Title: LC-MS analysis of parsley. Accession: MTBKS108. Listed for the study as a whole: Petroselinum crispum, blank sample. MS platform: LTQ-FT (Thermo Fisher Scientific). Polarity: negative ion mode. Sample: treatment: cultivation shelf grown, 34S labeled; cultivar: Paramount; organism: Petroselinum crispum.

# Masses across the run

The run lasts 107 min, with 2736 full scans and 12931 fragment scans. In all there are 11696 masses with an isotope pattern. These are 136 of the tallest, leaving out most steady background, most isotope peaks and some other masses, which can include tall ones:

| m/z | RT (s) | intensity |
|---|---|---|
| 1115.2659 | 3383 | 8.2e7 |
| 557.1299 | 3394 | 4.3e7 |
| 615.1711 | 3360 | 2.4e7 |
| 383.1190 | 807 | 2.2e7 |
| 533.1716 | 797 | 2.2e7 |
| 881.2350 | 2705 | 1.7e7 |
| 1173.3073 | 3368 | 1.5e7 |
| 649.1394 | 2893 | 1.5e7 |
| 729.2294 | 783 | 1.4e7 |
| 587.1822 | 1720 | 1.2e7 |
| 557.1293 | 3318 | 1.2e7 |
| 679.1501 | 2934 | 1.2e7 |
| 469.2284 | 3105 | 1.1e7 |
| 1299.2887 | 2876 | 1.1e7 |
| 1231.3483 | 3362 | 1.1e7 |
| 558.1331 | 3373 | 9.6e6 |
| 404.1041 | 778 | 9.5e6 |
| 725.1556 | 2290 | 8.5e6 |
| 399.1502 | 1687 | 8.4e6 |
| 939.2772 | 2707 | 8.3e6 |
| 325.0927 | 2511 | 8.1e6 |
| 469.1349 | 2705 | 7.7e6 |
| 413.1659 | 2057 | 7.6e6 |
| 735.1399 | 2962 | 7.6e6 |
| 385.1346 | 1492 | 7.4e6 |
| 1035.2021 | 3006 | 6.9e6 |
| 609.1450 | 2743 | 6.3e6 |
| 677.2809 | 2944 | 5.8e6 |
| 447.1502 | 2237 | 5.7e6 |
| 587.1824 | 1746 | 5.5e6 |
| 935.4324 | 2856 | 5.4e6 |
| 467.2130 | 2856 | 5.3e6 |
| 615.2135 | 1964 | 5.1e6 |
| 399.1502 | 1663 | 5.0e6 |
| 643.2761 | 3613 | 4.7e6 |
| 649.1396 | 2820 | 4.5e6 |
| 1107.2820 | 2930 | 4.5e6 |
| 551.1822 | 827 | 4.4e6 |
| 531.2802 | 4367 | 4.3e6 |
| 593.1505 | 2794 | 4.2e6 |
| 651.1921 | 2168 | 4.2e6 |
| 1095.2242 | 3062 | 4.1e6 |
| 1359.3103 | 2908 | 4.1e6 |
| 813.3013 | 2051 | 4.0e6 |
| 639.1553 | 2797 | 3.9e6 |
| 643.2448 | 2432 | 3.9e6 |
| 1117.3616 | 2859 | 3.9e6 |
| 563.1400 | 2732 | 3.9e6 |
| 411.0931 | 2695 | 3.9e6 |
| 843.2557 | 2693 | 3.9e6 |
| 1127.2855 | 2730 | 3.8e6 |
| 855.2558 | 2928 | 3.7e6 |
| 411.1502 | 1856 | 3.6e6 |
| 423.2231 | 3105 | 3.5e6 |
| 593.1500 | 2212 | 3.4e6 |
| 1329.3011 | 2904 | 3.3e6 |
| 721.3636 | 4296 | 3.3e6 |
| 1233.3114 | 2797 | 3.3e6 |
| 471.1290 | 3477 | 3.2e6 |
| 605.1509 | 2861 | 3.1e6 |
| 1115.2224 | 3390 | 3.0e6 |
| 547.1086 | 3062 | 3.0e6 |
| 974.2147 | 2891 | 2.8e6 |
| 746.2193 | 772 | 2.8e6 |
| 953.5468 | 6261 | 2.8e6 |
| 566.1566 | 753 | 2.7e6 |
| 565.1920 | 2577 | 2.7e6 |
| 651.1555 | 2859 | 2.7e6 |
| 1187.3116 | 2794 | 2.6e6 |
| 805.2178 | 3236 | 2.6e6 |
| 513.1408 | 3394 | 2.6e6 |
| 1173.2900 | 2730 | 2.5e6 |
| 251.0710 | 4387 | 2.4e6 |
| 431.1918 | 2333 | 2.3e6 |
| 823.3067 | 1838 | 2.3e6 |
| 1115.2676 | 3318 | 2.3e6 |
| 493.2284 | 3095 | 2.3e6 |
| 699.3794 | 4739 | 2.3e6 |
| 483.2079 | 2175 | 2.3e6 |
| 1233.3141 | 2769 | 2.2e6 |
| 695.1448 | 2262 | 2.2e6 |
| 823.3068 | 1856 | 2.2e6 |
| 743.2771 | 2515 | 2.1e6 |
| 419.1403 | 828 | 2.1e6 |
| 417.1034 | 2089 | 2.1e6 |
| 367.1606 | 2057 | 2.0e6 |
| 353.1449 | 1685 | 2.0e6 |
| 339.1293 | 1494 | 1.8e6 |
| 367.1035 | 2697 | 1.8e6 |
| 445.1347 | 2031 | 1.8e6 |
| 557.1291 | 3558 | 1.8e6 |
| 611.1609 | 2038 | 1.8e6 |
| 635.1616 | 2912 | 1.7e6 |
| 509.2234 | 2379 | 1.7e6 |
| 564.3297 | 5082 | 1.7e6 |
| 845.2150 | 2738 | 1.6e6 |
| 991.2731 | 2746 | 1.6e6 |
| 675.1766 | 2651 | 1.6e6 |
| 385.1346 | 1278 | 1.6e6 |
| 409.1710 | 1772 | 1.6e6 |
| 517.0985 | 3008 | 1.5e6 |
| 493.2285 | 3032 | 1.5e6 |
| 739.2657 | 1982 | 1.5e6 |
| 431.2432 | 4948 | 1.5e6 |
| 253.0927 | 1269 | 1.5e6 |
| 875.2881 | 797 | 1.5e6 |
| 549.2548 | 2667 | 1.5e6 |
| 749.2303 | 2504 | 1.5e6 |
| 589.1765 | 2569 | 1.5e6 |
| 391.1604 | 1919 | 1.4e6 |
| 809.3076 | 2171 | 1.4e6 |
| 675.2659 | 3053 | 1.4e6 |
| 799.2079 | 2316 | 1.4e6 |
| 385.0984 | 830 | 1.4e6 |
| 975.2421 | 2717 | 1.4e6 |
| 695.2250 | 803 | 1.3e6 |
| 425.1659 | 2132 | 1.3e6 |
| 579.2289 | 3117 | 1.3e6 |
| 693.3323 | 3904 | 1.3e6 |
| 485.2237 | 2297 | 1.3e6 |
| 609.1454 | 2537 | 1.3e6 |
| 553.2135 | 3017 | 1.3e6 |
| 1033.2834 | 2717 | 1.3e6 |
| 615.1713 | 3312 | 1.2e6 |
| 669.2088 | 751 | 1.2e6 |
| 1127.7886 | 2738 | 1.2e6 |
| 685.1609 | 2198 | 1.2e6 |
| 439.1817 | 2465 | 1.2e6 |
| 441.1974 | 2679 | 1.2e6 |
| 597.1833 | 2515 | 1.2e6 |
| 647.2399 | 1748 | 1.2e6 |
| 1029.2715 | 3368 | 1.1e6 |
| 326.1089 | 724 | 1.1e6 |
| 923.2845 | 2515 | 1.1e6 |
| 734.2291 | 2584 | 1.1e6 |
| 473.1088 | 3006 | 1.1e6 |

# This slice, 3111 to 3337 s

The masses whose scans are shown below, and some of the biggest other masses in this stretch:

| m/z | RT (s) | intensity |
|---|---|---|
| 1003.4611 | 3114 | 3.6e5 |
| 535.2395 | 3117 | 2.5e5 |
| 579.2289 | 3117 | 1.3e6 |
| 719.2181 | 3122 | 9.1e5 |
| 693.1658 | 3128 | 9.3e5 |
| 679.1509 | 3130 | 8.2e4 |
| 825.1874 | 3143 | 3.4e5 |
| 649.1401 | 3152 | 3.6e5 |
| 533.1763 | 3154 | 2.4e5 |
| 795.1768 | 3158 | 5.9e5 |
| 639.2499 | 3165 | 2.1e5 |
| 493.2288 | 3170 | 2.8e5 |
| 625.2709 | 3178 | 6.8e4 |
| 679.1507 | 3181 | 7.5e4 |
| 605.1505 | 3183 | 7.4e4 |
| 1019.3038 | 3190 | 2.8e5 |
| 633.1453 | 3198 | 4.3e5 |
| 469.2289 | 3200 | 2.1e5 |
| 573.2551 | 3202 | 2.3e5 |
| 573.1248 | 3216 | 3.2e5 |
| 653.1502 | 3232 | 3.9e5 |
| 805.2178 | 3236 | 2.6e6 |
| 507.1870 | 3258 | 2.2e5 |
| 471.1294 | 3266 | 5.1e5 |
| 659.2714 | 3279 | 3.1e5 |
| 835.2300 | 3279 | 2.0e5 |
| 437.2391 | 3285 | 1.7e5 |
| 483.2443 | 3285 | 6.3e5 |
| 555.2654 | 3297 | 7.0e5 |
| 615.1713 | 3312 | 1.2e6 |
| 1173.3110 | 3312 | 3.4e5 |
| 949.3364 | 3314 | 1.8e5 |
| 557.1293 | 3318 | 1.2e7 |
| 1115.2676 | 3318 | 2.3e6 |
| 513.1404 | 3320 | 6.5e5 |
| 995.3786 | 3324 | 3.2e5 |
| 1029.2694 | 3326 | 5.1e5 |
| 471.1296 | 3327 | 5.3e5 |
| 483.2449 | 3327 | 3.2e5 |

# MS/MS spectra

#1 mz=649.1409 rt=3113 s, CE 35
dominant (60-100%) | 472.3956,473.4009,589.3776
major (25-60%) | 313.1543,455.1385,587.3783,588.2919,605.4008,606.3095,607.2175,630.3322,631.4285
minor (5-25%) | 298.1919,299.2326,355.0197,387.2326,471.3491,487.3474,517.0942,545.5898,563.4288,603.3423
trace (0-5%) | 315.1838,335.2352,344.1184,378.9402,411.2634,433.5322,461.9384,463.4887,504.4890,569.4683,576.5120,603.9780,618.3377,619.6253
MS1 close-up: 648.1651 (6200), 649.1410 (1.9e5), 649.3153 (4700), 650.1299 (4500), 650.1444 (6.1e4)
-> Best ion formula, uncertain: C29H29O17-. Much of the strong signal is not assigned to this ion.

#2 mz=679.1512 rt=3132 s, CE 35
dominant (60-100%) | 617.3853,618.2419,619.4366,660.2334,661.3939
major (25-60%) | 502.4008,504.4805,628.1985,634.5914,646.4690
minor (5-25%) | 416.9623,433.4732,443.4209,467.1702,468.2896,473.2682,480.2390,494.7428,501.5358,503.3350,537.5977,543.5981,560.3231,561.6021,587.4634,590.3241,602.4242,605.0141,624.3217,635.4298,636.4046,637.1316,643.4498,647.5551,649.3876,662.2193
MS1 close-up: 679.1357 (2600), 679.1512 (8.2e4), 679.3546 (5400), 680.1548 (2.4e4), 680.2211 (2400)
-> Best ion formula, uncertain: C30H31O18-. Much of the strong signal is not assigned to this ion.

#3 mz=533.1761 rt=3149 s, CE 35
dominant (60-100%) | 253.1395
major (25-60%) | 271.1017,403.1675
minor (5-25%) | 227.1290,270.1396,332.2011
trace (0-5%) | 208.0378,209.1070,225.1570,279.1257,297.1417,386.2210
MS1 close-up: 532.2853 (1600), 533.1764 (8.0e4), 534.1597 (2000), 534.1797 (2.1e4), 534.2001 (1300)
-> Ranked ion formulas (unconfirmed): C17H33N4O13S- 0.36.

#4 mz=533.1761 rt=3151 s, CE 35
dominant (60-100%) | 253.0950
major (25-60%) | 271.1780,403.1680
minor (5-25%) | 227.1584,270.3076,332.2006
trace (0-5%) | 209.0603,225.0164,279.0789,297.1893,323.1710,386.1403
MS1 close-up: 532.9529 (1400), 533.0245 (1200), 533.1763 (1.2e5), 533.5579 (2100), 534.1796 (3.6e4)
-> Ranked ion formulas (unconfirmed): C17H33N4O13S- 0.35.

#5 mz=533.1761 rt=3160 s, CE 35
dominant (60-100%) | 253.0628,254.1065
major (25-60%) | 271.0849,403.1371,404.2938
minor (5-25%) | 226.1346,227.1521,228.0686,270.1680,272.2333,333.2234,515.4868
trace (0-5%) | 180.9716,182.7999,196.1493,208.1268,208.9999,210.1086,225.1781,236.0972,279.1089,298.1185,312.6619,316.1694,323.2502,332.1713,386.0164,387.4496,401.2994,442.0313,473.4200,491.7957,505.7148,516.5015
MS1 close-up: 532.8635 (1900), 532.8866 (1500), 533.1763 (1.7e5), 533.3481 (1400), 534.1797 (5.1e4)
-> Ranked ion formulas (unconfirmed): C17H33N4O13S- 0.10.

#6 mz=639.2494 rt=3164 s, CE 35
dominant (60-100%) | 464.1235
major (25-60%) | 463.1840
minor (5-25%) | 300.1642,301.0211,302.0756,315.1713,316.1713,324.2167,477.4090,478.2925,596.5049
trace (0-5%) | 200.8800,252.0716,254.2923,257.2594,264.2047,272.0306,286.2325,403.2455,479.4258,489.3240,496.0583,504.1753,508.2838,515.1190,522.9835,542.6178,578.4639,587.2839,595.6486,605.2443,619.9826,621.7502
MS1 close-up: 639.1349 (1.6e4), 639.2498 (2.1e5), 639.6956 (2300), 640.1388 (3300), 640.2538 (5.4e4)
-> Ranked ion formulas (unconfirmed): C38H37F2N2O3S- 0.37.

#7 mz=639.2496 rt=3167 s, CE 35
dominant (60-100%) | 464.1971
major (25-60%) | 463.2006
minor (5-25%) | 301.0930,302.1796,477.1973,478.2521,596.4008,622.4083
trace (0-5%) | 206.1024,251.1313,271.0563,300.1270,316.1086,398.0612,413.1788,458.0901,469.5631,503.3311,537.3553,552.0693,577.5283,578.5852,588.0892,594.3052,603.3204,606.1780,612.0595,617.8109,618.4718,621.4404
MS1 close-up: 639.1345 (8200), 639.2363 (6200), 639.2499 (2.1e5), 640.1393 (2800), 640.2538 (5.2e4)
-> Ranked ion formulas (unconfirmed): C32H39N4O8S- 0.12.

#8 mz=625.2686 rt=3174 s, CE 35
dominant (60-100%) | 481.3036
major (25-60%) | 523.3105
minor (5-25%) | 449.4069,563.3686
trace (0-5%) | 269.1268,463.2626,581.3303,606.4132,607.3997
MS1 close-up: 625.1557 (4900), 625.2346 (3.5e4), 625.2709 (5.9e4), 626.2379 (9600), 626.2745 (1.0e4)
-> Ranked ion formulas (unconfirmed): C38H39F2N2O2S- 0.25.

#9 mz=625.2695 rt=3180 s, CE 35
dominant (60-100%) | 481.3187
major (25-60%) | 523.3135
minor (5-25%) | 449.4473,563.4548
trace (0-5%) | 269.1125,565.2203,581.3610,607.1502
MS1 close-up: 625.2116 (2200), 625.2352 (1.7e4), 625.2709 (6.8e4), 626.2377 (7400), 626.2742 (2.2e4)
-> Ranked ion formulas (unconfirmed): C28H49O11S2- 0.11.

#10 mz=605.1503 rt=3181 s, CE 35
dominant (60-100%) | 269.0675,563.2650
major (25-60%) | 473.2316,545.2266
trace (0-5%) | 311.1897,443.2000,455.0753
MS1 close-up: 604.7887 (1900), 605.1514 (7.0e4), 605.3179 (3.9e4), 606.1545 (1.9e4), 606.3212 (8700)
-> Best ion formula, uncertain: C28H29O15-. Much of the strong signal is not assigned to this ion.

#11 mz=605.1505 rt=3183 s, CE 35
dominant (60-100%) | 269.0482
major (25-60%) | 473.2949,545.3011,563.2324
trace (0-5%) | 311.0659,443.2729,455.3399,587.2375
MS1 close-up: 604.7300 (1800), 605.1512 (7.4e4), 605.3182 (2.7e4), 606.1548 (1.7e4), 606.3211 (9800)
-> Best ion formula, uncertain: C28H29O15-. A better scan would help confirm this. Much of the strong signal is not assigned to this ion.

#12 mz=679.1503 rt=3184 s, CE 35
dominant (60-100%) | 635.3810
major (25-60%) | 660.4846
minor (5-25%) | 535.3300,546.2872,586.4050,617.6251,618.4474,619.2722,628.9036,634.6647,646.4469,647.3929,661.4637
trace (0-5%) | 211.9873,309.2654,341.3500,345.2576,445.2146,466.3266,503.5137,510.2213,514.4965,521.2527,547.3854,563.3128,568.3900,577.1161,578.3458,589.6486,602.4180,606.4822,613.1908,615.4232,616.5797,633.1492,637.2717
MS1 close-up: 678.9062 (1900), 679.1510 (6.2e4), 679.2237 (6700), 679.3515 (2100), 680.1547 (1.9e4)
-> Best ion formula, uncertain: C30H31O18-. Much of the strong signal is not assigned to this ion.

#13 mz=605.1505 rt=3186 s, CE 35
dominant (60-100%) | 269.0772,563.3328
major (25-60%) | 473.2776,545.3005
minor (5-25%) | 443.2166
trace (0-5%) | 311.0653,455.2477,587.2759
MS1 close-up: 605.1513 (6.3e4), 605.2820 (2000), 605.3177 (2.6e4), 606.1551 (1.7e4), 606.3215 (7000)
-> Best ion formula, uncertain: C28H29O15-. A better scan would help confirm this. Much of the strong signal is not assigned to this ion.

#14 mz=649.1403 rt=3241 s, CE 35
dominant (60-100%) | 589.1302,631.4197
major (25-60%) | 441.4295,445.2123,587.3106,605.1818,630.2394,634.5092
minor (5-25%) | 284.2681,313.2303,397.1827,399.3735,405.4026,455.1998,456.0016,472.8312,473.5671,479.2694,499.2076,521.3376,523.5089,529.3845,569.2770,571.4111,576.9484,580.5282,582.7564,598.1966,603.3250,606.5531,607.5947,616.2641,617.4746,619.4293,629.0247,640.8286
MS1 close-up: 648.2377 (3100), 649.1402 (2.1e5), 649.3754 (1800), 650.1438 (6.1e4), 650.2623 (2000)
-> Best ion formula, uncertain: C29H29O17-. Much of the strong signal is not assigned to this ion.

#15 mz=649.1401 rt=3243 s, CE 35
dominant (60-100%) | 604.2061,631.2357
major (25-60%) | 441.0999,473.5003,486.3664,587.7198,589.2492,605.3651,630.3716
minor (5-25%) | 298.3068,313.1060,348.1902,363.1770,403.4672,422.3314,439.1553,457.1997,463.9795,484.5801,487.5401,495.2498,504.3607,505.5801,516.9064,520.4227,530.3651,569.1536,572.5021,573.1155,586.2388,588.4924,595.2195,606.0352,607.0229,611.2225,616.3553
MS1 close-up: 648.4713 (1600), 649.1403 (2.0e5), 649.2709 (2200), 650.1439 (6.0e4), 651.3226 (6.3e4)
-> Best ion formula, uncertain: C29H29O17-. Much of the strong signal is not assigned to this ion.

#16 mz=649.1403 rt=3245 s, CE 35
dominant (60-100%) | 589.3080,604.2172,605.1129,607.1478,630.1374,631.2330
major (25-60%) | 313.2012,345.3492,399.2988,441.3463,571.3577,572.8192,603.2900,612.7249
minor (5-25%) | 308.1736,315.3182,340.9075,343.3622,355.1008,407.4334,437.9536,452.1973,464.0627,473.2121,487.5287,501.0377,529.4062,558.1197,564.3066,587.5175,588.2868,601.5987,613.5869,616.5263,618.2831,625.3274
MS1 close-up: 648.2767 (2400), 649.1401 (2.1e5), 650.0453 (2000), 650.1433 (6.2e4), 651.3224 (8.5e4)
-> Best ion formula, uncertain: C29H29O17-. Much of the strong signal is not assigned to this ion.

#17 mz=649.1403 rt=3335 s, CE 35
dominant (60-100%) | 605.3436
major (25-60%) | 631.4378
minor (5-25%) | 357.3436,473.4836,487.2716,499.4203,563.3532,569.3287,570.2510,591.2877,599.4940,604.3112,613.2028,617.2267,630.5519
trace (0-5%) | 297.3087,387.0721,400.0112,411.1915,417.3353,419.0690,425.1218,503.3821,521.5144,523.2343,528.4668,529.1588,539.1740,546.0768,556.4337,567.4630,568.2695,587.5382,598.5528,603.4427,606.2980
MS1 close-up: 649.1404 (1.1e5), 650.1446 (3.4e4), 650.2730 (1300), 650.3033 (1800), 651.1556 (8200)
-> Best ion formula, uncertain: C29H29O17-. Much of the strong signal is not assigned to this ion.

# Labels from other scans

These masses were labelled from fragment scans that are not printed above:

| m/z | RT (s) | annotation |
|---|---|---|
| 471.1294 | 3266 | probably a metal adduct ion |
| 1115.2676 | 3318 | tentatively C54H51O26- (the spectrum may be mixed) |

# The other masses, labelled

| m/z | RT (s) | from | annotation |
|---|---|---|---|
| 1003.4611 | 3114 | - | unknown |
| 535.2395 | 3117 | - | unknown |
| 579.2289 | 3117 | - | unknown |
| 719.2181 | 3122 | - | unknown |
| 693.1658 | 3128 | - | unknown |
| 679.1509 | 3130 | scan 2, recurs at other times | tentatively C30H31O18- (the spectrum may be mixed) (perhaps background, or a peak's tail) |
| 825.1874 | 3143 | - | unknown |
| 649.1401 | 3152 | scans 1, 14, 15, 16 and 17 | tentatively C29H29O17- (the spectrum may be mixed) |
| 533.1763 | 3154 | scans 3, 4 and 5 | unknown |
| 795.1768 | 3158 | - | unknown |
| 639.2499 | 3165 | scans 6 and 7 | unknown |
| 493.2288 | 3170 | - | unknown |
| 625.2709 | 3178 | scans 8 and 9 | unknown |
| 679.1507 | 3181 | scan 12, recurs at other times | tentatively C30H31O18- (the spectrum may be mixed) (perhaps background, or a peak's tail) |
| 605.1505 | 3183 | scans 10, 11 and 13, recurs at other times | tentatively C28H29O15- (the spectrum may be mixed) (perhaps background, or a peak's tail) |
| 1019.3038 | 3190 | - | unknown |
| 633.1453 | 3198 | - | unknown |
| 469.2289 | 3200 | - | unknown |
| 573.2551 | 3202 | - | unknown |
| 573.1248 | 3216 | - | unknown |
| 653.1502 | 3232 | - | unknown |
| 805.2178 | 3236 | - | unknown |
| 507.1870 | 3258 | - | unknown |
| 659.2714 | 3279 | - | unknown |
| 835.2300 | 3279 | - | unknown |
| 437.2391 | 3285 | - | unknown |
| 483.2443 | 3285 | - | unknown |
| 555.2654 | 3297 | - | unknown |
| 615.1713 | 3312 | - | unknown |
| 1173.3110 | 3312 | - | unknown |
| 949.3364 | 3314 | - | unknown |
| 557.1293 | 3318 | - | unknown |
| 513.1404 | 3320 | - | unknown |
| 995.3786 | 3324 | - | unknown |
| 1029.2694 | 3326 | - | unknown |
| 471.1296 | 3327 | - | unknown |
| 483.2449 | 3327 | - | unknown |